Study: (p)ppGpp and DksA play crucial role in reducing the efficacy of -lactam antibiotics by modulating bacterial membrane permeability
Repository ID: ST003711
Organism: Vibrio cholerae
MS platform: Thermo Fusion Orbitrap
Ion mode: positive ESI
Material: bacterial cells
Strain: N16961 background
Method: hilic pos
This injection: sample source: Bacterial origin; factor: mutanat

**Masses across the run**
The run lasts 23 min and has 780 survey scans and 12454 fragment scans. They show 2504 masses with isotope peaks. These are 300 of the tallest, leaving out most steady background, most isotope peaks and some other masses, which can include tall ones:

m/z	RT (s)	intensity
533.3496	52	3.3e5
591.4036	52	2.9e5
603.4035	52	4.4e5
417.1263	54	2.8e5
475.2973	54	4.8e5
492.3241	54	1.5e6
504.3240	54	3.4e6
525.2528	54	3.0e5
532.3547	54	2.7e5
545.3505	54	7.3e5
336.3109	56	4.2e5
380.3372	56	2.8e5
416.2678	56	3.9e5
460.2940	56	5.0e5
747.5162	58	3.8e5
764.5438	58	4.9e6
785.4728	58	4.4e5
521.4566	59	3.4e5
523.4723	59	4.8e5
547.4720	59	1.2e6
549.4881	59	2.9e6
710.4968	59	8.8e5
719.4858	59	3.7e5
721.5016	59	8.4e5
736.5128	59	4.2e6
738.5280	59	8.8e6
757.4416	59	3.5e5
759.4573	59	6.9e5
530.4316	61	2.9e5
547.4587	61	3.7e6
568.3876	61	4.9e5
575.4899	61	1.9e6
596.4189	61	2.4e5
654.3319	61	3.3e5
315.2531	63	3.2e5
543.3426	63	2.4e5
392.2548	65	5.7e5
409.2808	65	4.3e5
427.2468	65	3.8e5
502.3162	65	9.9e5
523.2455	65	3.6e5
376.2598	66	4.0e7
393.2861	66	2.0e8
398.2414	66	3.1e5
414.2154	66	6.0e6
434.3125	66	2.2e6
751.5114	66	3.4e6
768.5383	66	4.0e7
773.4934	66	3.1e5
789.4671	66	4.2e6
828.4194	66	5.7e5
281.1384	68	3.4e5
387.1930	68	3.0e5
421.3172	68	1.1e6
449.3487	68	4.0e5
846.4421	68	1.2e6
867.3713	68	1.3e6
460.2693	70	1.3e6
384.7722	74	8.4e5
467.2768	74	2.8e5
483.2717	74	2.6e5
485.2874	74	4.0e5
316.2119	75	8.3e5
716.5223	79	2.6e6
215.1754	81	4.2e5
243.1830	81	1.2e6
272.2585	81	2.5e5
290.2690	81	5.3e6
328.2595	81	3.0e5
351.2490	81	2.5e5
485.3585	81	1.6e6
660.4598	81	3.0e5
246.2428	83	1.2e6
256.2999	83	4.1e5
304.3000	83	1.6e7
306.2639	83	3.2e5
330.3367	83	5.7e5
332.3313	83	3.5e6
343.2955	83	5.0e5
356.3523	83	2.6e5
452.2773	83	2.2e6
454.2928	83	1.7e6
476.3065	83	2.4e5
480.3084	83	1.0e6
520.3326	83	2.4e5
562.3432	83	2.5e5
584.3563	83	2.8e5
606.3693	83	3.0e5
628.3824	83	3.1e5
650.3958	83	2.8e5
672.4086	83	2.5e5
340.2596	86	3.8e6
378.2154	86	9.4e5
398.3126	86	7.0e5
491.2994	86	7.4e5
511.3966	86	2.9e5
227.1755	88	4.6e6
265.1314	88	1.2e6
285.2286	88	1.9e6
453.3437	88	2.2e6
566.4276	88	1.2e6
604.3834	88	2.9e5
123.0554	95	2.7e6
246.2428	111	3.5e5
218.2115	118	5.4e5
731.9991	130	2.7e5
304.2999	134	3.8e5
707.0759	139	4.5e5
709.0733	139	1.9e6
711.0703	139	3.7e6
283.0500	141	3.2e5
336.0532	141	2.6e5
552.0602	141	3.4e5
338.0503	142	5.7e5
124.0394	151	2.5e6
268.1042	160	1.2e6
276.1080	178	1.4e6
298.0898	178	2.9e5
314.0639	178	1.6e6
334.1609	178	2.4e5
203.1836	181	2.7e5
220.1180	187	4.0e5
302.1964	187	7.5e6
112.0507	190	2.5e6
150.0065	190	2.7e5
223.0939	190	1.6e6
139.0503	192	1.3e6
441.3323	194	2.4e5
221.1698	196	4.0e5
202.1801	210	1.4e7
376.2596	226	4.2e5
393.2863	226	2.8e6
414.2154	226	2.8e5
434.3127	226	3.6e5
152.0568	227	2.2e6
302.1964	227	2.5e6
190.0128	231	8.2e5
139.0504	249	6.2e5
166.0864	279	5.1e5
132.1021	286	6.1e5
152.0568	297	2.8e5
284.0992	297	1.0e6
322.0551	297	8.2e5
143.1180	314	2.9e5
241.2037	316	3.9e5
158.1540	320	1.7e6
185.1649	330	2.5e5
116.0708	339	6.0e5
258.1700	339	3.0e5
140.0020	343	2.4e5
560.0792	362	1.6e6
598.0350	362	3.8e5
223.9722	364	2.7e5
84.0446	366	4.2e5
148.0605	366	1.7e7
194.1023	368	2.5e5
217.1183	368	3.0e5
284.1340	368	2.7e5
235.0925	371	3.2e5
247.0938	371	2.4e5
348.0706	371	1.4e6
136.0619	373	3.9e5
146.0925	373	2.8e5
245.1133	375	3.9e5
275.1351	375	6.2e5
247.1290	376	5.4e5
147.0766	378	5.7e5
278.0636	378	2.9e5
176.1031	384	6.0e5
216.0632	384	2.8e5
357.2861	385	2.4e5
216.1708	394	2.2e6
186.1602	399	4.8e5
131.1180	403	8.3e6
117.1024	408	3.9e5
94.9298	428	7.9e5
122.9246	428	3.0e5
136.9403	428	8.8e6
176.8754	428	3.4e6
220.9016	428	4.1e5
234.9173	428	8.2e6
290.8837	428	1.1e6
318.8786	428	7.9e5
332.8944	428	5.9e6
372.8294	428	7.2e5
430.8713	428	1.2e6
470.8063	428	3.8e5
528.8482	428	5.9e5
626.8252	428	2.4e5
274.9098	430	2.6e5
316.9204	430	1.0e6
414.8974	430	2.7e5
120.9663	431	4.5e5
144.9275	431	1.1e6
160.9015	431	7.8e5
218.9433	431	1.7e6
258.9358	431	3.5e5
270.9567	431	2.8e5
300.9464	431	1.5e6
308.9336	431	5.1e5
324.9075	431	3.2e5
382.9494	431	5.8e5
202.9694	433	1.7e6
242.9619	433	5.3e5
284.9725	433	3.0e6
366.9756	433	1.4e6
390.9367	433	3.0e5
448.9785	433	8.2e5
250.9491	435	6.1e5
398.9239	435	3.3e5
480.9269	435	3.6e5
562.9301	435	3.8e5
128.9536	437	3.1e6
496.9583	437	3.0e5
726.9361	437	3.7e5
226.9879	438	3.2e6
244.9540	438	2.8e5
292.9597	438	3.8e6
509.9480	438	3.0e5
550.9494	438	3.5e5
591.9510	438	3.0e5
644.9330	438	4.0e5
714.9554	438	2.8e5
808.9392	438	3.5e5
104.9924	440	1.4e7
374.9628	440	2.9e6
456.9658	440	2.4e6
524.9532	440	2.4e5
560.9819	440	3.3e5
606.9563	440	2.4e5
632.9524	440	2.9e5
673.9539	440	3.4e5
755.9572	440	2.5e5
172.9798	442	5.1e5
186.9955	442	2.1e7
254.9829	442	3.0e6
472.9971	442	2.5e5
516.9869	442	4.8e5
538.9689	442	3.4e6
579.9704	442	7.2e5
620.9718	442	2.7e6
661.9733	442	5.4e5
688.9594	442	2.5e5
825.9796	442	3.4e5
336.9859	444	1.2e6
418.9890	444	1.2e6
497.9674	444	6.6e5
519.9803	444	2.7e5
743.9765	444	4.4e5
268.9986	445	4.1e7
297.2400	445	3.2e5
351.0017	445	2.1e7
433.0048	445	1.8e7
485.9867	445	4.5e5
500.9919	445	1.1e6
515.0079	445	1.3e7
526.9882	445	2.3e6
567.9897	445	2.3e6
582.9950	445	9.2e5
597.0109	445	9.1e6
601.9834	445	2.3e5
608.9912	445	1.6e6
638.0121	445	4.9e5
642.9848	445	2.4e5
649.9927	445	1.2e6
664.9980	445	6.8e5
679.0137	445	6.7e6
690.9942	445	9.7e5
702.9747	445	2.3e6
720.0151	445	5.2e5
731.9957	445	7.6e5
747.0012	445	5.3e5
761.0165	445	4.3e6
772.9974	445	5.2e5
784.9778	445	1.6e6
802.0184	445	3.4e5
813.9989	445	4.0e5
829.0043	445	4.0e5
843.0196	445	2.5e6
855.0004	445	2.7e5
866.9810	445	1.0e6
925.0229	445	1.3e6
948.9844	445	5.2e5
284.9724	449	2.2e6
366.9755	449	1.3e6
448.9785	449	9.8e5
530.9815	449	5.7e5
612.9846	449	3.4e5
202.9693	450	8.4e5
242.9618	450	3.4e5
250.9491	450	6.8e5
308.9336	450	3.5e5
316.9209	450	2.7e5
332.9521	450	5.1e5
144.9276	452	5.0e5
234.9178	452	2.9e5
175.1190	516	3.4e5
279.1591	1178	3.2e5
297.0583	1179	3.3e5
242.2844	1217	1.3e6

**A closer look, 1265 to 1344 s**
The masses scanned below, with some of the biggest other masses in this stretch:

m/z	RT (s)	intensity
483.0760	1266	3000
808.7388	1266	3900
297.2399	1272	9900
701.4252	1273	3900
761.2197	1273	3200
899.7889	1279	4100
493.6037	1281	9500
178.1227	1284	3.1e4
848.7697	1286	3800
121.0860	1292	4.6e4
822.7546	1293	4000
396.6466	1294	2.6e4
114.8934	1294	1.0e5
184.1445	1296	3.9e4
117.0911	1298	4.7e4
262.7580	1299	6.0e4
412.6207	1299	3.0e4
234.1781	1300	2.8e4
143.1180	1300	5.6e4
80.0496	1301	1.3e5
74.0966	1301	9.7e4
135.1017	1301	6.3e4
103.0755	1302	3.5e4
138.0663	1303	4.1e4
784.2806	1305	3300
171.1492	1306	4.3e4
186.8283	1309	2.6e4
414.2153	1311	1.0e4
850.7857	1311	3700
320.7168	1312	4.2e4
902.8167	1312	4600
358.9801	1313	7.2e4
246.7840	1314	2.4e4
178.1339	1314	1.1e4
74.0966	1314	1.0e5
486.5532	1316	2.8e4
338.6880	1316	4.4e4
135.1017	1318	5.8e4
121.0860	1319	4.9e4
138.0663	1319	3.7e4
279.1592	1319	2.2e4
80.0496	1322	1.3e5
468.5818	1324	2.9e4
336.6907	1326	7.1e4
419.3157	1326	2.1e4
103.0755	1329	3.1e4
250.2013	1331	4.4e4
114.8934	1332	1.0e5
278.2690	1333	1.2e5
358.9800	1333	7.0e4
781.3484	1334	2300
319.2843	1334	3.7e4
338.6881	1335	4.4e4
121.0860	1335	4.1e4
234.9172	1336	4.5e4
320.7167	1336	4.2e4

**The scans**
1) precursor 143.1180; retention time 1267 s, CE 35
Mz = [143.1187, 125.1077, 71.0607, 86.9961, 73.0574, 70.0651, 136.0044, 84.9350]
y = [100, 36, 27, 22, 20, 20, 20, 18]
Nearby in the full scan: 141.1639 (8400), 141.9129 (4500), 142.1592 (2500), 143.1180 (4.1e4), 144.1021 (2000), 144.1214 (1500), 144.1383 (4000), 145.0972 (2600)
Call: Composition C7H15N2O+; not identified further. Confidence 0.94.
Peaks:
m/z 70.0651 C4H8N+ loss of C3H7NO
m/z 71.0607 C3H7N2+ loss of C4H8O
m/z 125.1077 C7H13N2+ loss of H2O
m/z 143.1187 C7H15N2O+ precursor
Ranked candidates for C7H14N2O [M+H]+:
CCC(O)CN(C#N)CC (in silico): 0.09
2-(2-ethyl-4,5-dihydroimidazol-1-yl)ethanol, CCC1=NCCN1CCO: 0.05
none of these: 0.86

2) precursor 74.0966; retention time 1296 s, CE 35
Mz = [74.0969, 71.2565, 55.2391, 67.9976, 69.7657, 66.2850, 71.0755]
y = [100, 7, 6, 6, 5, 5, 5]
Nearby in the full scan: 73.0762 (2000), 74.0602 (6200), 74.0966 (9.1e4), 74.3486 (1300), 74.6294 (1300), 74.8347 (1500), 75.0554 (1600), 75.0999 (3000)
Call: Ion formula probably C4H12N+. A better scan would help confirm this.

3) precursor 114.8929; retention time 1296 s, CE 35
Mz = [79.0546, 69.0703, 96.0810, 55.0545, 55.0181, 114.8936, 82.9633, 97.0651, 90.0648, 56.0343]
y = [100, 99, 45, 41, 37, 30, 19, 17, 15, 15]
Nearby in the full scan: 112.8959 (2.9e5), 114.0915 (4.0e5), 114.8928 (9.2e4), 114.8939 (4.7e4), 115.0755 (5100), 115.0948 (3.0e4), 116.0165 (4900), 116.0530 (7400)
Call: No formula scored well. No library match.

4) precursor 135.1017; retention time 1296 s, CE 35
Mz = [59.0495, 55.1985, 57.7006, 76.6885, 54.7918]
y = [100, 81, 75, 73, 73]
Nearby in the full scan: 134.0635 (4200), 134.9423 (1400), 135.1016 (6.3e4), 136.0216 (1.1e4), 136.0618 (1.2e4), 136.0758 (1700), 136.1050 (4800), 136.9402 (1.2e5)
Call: Composition C6H15O3+; not identified further. A better scan would help confirm this. Some main peaks are unassigned, so the spectrum may be mixed.

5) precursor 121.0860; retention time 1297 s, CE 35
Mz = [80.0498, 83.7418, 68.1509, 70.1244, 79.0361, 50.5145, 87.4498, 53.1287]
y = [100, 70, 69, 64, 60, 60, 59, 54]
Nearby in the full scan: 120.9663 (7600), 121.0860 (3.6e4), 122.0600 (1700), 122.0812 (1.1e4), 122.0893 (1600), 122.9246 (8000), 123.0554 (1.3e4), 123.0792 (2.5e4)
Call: Composition C5H13O3+; not identified further. A better scan would help confirm this. Some main peaks are unassigned, so the spectrum may be mixed.

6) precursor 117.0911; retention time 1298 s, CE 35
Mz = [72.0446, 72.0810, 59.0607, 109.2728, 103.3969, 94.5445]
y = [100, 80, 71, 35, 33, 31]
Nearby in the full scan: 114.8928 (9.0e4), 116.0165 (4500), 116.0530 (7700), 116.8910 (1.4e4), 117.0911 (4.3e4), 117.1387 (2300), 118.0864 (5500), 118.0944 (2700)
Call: Ion formula probably C6H13O2+. May be an in-source fragment. Some main peaks are unassigned, so the spectrum may be mixed.

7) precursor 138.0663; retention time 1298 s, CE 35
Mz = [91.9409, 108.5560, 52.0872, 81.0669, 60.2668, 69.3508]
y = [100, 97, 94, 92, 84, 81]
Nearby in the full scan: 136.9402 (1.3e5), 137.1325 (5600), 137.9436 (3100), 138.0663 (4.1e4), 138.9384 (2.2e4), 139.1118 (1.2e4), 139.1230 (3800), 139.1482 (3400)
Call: Composition C6H8N3O+; not identified further. A better scan would help confirm this. Some main peaks are unassigned, so the spectrum may be mixed.

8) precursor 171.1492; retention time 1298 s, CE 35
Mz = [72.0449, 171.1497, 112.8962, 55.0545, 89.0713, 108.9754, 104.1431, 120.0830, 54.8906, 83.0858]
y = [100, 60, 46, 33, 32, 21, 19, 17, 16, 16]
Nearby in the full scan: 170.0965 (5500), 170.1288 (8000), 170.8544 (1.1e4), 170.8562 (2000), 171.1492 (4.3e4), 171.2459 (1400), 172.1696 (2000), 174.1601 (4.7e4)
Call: [M+H]+ of C9H18N2O; best candidate, uncertain: 3-Cyclohexyl-1,1-dimethylurea, CN(C)C(=O)NC1CCCCC1. Confidence 0.58.
Peaks:
m/z 55.0545 C4H7+ loss of C5H12N2O
m/z 72.0449 C3H6NO+ loss of C6H13N
m/z 83.0858 C6H11+ loss of C3H8N2O
m/z 89.0713 C3H9N2O+ loss of C6H10
m/z 171.1497 C9H19N2O+ precursor
Ranked candidates for C9H18N2O [M+H]+:
3-Cyclohexyl-1,1-dimethylurea, CN(C)C(=O)NC1CCCCC1: 0.58
N,N,4,4,6-pentamethyl-5,6-dihydro-1,3-oxazin-2-amine, CC1CC(C)(C)N=C(N(C)C)O1: 0.05
none of these: 0.37

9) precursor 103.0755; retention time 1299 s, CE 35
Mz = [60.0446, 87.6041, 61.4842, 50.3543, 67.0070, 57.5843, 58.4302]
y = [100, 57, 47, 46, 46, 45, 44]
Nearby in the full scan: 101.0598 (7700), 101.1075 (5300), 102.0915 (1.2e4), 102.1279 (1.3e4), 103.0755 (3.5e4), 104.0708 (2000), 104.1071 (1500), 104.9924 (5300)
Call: Ion formula probably C5H11O2+. May be an in-source fragment. Some main peaks are unassigned, so the spectrum may be mixed.

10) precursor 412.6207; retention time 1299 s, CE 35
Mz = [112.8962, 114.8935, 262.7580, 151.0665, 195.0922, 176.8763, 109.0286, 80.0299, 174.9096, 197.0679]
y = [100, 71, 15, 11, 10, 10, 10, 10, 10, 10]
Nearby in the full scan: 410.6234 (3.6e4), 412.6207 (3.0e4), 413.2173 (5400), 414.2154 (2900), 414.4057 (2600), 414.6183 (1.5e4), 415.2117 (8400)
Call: Reads as inorganic or metal-containing ion. A better scan would help confirm this. Confidence 0.78.

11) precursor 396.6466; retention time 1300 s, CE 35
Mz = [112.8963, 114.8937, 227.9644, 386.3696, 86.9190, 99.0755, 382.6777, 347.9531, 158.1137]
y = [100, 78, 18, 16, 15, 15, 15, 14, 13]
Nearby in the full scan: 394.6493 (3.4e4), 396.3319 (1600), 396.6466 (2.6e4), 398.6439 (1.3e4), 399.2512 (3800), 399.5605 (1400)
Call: Reads as inorganic or metal-containing ion. Confidence 0.65.

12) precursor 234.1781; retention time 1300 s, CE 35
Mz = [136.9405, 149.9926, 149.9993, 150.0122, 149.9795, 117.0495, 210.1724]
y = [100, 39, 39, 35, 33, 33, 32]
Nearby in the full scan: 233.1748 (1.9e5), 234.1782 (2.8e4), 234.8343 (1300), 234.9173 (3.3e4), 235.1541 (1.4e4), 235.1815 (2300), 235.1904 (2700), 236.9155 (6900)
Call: Ion formula probably C12H25O4+. The selected precursor is its M+1 isotope peak. The spectrum may be mixed.

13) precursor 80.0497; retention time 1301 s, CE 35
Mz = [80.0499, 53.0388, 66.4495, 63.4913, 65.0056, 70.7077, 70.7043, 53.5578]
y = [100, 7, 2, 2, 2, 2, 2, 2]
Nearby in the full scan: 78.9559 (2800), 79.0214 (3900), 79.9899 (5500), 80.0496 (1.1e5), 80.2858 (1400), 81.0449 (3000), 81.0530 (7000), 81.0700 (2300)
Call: Composition C5H6N+; not identified further. A better scan would help confirm this.

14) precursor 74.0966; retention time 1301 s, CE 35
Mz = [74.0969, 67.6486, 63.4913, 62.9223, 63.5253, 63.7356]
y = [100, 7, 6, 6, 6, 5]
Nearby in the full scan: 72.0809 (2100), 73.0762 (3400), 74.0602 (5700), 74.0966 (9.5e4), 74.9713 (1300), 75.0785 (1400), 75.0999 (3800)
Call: Ion formula probably C4H12N+. A better scan would help confirm this.

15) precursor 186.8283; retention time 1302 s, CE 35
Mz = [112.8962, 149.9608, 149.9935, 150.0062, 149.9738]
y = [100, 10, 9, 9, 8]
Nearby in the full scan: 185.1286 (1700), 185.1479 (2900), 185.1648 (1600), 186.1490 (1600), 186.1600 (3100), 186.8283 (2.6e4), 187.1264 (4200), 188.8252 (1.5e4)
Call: Reads as inorganic or metal-containing ion. Confidence 0.80.

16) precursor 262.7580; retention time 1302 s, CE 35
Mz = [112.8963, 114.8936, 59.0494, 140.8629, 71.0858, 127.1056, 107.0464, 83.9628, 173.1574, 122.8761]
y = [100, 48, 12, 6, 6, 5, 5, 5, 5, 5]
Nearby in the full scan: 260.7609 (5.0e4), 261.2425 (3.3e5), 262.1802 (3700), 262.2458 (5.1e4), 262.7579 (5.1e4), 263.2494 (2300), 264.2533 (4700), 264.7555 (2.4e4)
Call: No formula scored well. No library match. The spectrum may be mixed.

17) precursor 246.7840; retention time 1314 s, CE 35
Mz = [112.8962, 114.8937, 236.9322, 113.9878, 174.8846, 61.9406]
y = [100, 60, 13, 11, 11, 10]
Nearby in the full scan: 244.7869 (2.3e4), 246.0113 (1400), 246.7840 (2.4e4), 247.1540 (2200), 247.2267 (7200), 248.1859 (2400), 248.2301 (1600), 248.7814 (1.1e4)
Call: Reads as inorganic or metal-containing ion. Confidence 0.65.

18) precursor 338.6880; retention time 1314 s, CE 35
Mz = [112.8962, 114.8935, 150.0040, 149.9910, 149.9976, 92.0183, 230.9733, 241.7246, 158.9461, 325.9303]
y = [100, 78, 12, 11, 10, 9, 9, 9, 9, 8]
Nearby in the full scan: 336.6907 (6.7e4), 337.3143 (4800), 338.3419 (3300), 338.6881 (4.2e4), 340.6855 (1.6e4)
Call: Reads as inorganic or metal-containing ion. Confidence 0.80.

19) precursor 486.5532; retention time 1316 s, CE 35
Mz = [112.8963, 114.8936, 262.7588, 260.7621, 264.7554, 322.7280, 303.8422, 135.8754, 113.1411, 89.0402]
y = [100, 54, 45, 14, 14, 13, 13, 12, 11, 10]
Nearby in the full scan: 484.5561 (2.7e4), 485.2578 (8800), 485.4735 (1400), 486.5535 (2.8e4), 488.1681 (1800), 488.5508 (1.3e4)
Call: Reads as inorganic or metal-containing ion. Confidence 0.80.

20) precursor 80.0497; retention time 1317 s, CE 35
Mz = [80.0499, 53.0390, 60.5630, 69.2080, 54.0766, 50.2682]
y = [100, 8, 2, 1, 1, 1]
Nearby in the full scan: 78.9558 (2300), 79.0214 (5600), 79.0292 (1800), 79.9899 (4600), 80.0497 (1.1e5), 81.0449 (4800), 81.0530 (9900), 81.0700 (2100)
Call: Composition C5H6N+; not identified further. A better scan would help confirm this. Confidence 0.97.
Peaks:
m/z 53.0390 C4H5+ loss of HCN
m/z 80.0499 C5H6N+ precursor

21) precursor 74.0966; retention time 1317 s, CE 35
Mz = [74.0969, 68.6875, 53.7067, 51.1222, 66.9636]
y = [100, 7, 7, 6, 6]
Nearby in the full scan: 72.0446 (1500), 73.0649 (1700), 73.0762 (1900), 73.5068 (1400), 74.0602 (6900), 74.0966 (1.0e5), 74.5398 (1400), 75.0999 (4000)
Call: Composition C4H12N+; not identified further. A better scan would help confirm this.

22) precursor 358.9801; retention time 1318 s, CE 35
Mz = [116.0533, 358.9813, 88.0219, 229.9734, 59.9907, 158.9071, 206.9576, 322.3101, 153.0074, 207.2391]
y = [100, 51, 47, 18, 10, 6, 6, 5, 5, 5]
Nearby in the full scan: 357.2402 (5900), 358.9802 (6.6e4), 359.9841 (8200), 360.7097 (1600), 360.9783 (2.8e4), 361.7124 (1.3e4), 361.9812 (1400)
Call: Probably not a sample metabolite as such: aluminium adduct ion, AlC15H8O7S+. Confidence 0.62.

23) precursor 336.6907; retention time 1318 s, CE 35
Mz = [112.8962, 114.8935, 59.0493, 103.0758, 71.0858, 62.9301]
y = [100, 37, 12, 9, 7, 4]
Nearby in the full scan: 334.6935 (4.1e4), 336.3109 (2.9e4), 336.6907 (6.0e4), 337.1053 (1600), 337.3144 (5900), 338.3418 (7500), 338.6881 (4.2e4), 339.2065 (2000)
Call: Reads as inorganic or metal-containing ion. Confidence 0.80.

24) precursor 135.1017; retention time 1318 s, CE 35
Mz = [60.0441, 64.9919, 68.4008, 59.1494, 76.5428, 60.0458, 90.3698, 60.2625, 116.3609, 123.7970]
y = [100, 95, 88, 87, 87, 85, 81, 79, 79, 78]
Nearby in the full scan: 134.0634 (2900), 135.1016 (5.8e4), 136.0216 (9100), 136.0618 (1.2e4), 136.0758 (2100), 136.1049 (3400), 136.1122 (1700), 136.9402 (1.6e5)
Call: Likely formula C6H14O3 ([M+H]+, ion C6H15O3+). Some main peaks are unassigned, so the spectrum may be mixed.

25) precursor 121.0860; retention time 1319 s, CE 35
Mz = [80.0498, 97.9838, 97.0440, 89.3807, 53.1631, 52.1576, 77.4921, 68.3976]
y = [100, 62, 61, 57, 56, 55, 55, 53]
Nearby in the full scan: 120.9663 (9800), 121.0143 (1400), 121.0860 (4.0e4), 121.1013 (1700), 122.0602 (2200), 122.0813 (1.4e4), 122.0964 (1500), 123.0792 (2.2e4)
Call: Likely formula C5H12O3 ([M+H]+, ion C5H13O3+). Some main peaks are unassigned, so the spectrum may be mixed.

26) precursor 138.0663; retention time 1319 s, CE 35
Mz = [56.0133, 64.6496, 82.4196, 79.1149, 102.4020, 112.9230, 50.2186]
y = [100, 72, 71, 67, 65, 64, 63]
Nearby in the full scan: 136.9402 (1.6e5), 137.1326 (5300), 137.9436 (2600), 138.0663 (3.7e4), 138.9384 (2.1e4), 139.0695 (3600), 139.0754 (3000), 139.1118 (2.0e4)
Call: Composition C6H8N3O+; not identified further. Some main peaks are unassigned, so the spectrum may be mixed.

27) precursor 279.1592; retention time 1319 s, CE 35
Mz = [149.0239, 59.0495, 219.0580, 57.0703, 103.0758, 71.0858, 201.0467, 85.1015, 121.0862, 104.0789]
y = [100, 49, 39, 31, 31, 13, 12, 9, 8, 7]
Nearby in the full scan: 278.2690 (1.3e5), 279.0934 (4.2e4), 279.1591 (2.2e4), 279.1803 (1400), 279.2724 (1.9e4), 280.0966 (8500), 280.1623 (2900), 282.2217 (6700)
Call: Likely formula C16H22O4 ([M+H]+, ion C16H23O4+). Confidence 0.74. Likely class: Benzene and substituted derivatives. The spectrum may be mixed.
Peaks:
m/z 57.0703 C4H9+
m/z 59.0495 C3H7O+
m/z 71.0858 C5H11+
m/z 85.1015 C6H13+ loss of C10H10O4
m/z 103.0758 C5H11O2+ loss of C11H12O2
m/z 121.0862 C5H13O3+ loss of C11H10O
m/z 149.0239 C8H5O3+ loss of C8H18O
Ranked candidates for C16H22O4 [M+H]+:
Octyl hydrogen phthalate, CCCCCCCCOC(=O)c1ccccc1C(=O)O: 0.16
Dibutyl phthalate, CCCCOC(=O)c1ccccc1C(=O)OCCCC: 0.08
Diisobutyl phthalate, CC(C)COC(=O)c1ccccc1C(=O)OCC(C)C: 0.07
none of these: 0.69

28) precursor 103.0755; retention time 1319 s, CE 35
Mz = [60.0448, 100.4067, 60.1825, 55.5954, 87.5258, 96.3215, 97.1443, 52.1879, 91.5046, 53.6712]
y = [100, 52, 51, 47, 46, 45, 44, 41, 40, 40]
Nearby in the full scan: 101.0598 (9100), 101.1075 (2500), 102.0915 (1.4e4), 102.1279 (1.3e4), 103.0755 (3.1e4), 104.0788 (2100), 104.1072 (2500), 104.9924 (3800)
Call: Composition C5H11O2+; not identified further. A better scan would help confirm this. Some main peaks are unassigned, so the spectrum may be mixed.

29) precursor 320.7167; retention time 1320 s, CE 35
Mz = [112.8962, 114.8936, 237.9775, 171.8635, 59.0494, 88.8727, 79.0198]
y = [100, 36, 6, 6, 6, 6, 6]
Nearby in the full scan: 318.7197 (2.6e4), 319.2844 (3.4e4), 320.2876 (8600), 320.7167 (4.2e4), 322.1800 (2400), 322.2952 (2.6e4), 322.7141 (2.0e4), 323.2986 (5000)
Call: Reads as inorganic or metal-containing ion. A better scan would help confirm this. Confidence 0.78.

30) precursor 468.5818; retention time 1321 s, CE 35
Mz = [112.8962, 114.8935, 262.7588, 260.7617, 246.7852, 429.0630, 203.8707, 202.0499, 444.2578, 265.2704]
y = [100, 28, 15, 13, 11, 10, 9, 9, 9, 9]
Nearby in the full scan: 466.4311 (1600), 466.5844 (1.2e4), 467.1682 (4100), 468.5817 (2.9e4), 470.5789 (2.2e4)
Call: Reads as inorganic or metal-containing ion. Confidence 0.80.

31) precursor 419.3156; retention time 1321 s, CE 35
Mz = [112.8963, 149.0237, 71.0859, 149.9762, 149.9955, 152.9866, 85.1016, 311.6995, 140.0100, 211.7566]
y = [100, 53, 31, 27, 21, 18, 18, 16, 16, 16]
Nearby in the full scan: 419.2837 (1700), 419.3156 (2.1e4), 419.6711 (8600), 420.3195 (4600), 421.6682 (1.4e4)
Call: Composition C26H43O4+; not identified further. A better scan would help confirm this. Some main peaks are unassigned, so the spectrum may be mixed.

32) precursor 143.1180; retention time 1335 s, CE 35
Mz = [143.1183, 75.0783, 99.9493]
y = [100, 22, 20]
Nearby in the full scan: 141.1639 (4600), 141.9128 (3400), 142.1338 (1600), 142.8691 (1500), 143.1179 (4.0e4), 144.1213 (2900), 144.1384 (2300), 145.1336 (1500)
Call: Composition C7H15N2O+; not identified further. A better scan would help confirm this.

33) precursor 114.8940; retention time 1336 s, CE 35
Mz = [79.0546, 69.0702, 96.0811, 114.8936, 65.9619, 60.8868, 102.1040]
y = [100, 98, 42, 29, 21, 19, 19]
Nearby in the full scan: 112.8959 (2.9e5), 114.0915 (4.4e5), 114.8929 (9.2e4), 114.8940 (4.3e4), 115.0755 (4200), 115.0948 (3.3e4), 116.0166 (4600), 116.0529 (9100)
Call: No formula scored well. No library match.

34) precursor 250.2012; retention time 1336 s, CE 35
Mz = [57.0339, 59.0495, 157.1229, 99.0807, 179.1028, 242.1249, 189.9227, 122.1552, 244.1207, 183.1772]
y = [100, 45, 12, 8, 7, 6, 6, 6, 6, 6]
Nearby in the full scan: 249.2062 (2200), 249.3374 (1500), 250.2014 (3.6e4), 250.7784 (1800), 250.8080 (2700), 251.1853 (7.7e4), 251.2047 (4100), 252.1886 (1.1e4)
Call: Ion formula probably C12H28NO4+. Confidence 0.67.
Peaks:
m/z 57.0339 C3H5O+
m/z 59.0495 C3H7O+ loss of C9H21NO3
m/z 99.0807 C6H11O+
m/z 157.1229 C9H17O2+
Ranked candidates for C12H24O4 [M+NH4]+:
C=CCOCC(C)OCC(C)OCC(C)O: 0.31
2-[2-(2-prop-2-enoxypropoxy)propoxy]propan-1-ol, C=CCOC(C)COC(C)COC(C)CO: 0.05
none of these: 0.64

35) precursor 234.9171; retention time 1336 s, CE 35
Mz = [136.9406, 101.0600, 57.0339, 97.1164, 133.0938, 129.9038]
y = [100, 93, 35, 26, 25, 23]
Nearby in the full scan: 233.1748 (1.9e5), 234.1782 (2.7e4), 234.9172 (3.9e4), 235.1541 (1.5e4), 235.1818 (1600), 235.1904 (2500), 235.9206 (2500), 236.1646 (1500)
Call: Precursor loses H3PO4 to 136.9406. No formula scored well. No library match. The spectrum may be mixed.

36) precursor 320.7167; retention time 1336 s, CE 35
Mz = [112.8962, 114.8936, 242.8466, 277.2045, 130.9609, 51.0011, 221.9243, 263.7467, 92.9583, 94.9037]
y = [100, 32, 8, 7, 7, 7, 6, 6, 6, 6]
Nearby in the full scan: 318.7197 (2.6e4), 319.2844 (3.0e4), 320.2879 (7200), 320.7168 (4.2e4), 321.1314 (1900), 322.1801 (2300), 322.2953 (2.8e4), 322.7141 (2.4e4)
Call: Reads as inorganic or metal-containing ion. A better scan would help confirm this. Confidence 0.78.

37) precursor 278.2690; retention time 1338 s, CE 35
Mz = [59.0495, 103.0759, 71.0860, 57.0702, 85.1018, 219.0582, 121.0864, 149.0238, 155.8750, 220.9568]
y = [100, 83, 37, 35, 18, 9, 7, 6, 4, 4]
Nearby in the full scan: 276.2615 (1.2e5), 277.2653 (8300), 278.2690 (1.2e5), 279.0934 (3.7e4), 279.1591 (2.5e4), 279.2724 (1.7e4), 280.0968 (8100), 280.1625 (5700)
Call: [M+NH4]+ of C15H32O3; a weak lead is 1-[2-(2-methoxyethoxy)ethoxy]decane, CCCCCCCCCCOCCOCCOC or something close to it. Confidence 0.52.
Peaks:
m/z 57.0702 C4H9+
m/z 59.0495 C3H7O+
m/z 71.0860 C5H11+
m/z 85.1018 C6H13+
m/z 103.0759 C5H11O2+
m/z 121.0864 C5H13O3+ loss of C10H23N

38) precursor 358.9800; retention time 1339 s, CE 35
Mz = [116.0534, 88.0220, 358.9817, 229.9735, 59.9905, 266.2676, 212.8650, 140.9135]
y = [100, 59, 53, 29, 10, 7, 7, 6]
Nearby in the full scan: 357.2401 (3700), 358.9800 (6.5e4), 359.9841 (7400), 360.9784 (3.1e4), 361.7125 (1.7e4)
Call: Probably not a sample metabolite as such: aluminium adduct ion, AlC15H8O7S+. Confidence 0.62.

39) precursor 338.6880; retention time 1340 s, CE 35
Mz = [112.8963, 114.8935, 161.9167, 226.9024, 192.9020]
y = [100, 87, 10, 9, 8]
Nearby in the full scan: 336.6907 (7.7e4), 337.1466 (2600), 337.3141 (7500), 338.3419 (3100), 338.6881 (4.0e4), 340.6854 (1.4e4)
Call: Reads as inorganic or metal-containing ion. Confidence 0.65.

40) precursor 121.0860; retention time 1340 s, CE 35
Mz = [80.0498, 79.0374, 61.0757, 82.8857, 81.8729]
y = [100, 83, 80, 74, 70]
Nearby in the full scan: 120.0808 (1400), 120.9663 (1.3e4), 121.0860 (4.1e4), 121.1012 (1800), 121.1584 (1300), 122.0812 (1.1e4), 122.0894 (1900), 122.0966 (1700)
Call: Ion formula probably C5H13O3+. Some main peaks are unassigned, so the spectrum may be mixed.

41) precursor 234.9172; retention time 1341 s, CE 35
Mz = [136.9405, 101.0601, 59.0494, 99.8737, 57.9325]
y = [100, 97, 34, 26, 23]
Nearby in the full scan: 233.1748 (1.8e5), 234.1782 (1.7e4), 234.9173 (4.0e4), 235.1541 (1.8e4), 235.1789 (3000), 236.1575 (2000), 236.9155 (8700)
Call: Precursor loses H3PO4 to 136.9405. No formula scored well. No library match.

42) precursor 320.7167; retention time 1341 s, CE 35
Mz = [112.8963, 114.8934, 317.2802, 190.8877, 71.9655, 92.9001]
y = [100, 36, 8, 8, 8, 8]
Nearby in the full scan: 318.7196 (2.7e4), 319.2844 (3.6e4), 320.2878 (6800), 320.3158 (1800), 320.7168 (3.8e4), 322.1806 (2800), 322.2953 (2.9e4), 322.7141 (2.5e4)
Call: Reads as inorganic or metal-containing ion. Confidence 0.65.

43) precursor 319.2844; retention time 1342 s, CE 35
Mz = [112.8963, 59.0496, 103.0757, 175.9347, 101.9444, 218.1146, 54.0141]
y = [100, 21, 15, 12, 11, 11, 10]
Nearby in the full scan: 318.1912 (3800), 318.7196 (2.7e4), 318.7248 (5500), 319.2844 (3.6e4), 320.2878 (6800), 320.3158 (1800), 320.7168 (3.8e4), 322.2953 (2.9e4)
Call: No formula scored well. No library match.

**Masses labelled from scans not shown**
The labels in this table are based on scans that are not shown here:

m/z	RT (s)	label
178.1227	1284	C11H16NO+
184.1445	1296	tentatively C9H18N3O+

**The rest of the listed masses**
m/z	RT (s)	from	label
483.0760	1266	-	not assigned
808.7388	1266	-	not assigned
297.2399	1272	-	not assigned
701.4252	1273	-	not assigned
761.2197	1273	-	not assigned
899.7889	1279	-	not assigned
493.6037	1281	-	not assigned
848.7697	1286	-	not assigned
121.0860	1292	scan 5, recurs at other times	probably C5H13O3+ (the spectrum may be mixed) (perhaps background, or a peak's tail)
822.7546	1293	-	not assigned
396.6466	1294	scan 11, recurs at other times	probably an inorganic or metal-containing ion (perhaps background, or a peak's tail)
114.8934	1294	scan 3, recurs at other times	not assigned (perhaps background, or a peak's tail)
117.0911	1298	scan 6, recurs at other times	tentatively C6H13O2+ (the spectrum may be mixed) (perhaps background, or a peak's tail)
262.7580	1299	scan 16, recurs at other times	not assigned (perhaps background, or a peak's tail)
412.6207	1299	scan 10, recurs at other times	probably an inorganic or metal-containing ion (perhaps background, or a peak's tail)
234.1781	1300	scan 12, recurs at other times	perhaps an isotope peak of C12H25O4+ (perhaps background, or a peak's tail)
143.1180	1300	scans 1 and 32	C7H15N2O+
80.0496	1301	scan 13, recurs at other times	probably C5H6N+ (perhaps background, or a peak's tail)
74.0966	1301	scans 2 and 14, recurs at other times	tentatively C4H12N+ (perhaps background, or a peak's tail)
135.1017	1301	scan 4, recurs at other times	probably C6H15O3+ (the spectrum may be mixed) (perhaps background, or a peak's tail)
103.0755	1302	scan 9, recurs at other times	tentatively C5H11O2+ (the spectrum may be mixed) (perhaps background, or a peak's tail)
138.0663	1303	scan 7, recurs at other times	probably C6H8N3O+ (the spectrum may be mixed) (perhaps background, or a peak's tail)
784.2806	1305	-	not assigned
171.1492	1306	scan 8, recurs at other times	tentatively 3-Cyclohexyl-1,1-dimethylurea, C9H18N2O [M+H]+ (perhaps background, or a peak's tail)
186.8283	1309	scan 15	probably an inorganic or metal-containing ion
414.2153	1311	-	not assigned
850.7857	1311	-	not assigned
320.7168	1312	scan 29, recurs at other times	probably an inorganic or metal-containing ion (perhaps background, or a peak's tail)
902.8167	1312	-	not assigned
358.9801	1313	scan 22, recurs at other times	probably an aluminium adduct ion (perhaps background, or a peak's tail)
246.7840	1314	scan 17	probably an inorganic or metal-containing ion
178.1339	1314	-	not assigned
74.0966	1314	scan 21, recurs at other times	probably C4H12N+ (perhaps background, or a peak's tail)
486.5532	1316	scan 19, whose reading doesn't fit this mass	not assigned
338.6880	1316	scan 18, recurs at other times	probably an inorganic or metal-containing ion (perhaps background, or a peak's tail)
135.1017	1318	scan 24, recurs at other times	probably C6H14O3 [M+H]+ (the spectrum may be mixed) (perhaps background, or a peak's tail)
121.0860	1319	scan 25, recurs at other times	probably C5H12O3 [M+H]+ (the spectrum may be mixed) (perhaps background, or a peak's tail)
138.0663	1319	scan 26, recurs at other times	probably C6H8N3O+ (the spectrum may be mixed) (perhaps background, or a peak's tail)
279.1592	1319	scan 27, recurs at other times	probably C16H22O4 [M+H]+ (the spectrum may be mixed) (perhaps background, or a peak's tail)
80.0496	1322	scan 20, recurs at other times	probably C5H6N+ (perhaps background, or a peak's tail)
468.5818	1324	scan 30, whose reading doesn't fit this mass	not assigned
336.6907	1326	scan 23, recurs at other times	probably an inorganic or metal-containing ion (perhaps background, or a peak's tail)
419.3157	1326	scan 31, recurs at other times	probably C26H43O4+ (the spectrum may be mixed) (perhaps background, or a peak's tail)
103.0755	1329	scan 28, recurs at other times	probably C5H11O2+ (the spectrum may be mixed) (perhaps background, or a peak's tail)
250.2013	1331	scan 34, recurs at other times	tentatively C12H28NO4+ (perhaps background, or a peak's tail)
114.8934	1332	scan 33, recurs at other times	not assigned (perhaps background, or a peak's tail)
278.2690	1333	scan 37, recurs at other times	tentatively 1-[2-(2-methoxyethoxy)ethoxy]decane or an isomer, C15H32O3 [M+NH4]+, usually a lab contaminant (perhaps background, or a peak's tail)
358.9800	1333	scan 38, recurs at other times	probably an aluminium adduct ion (perhaps background, or a peak's tail)
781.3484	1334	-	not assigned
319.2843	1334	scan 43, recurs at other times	not assigned (perhaps background, or a peak's tail)
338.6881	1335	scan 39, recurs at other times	probably an inorganic or metal-containing ion (perhaps background, or a peak's tail)
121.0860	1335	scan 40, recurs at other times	tentatively C5H13O3+ (the spectrum may be mixed) (perhaps background, or a peak's tail)
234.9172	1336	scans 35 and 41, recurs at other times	not assigned (perhaps background, or a peak's tail)
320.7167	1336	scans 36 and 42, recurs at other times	probably an inorganic or metal-containing ion (perhaps background, or a peak's tail)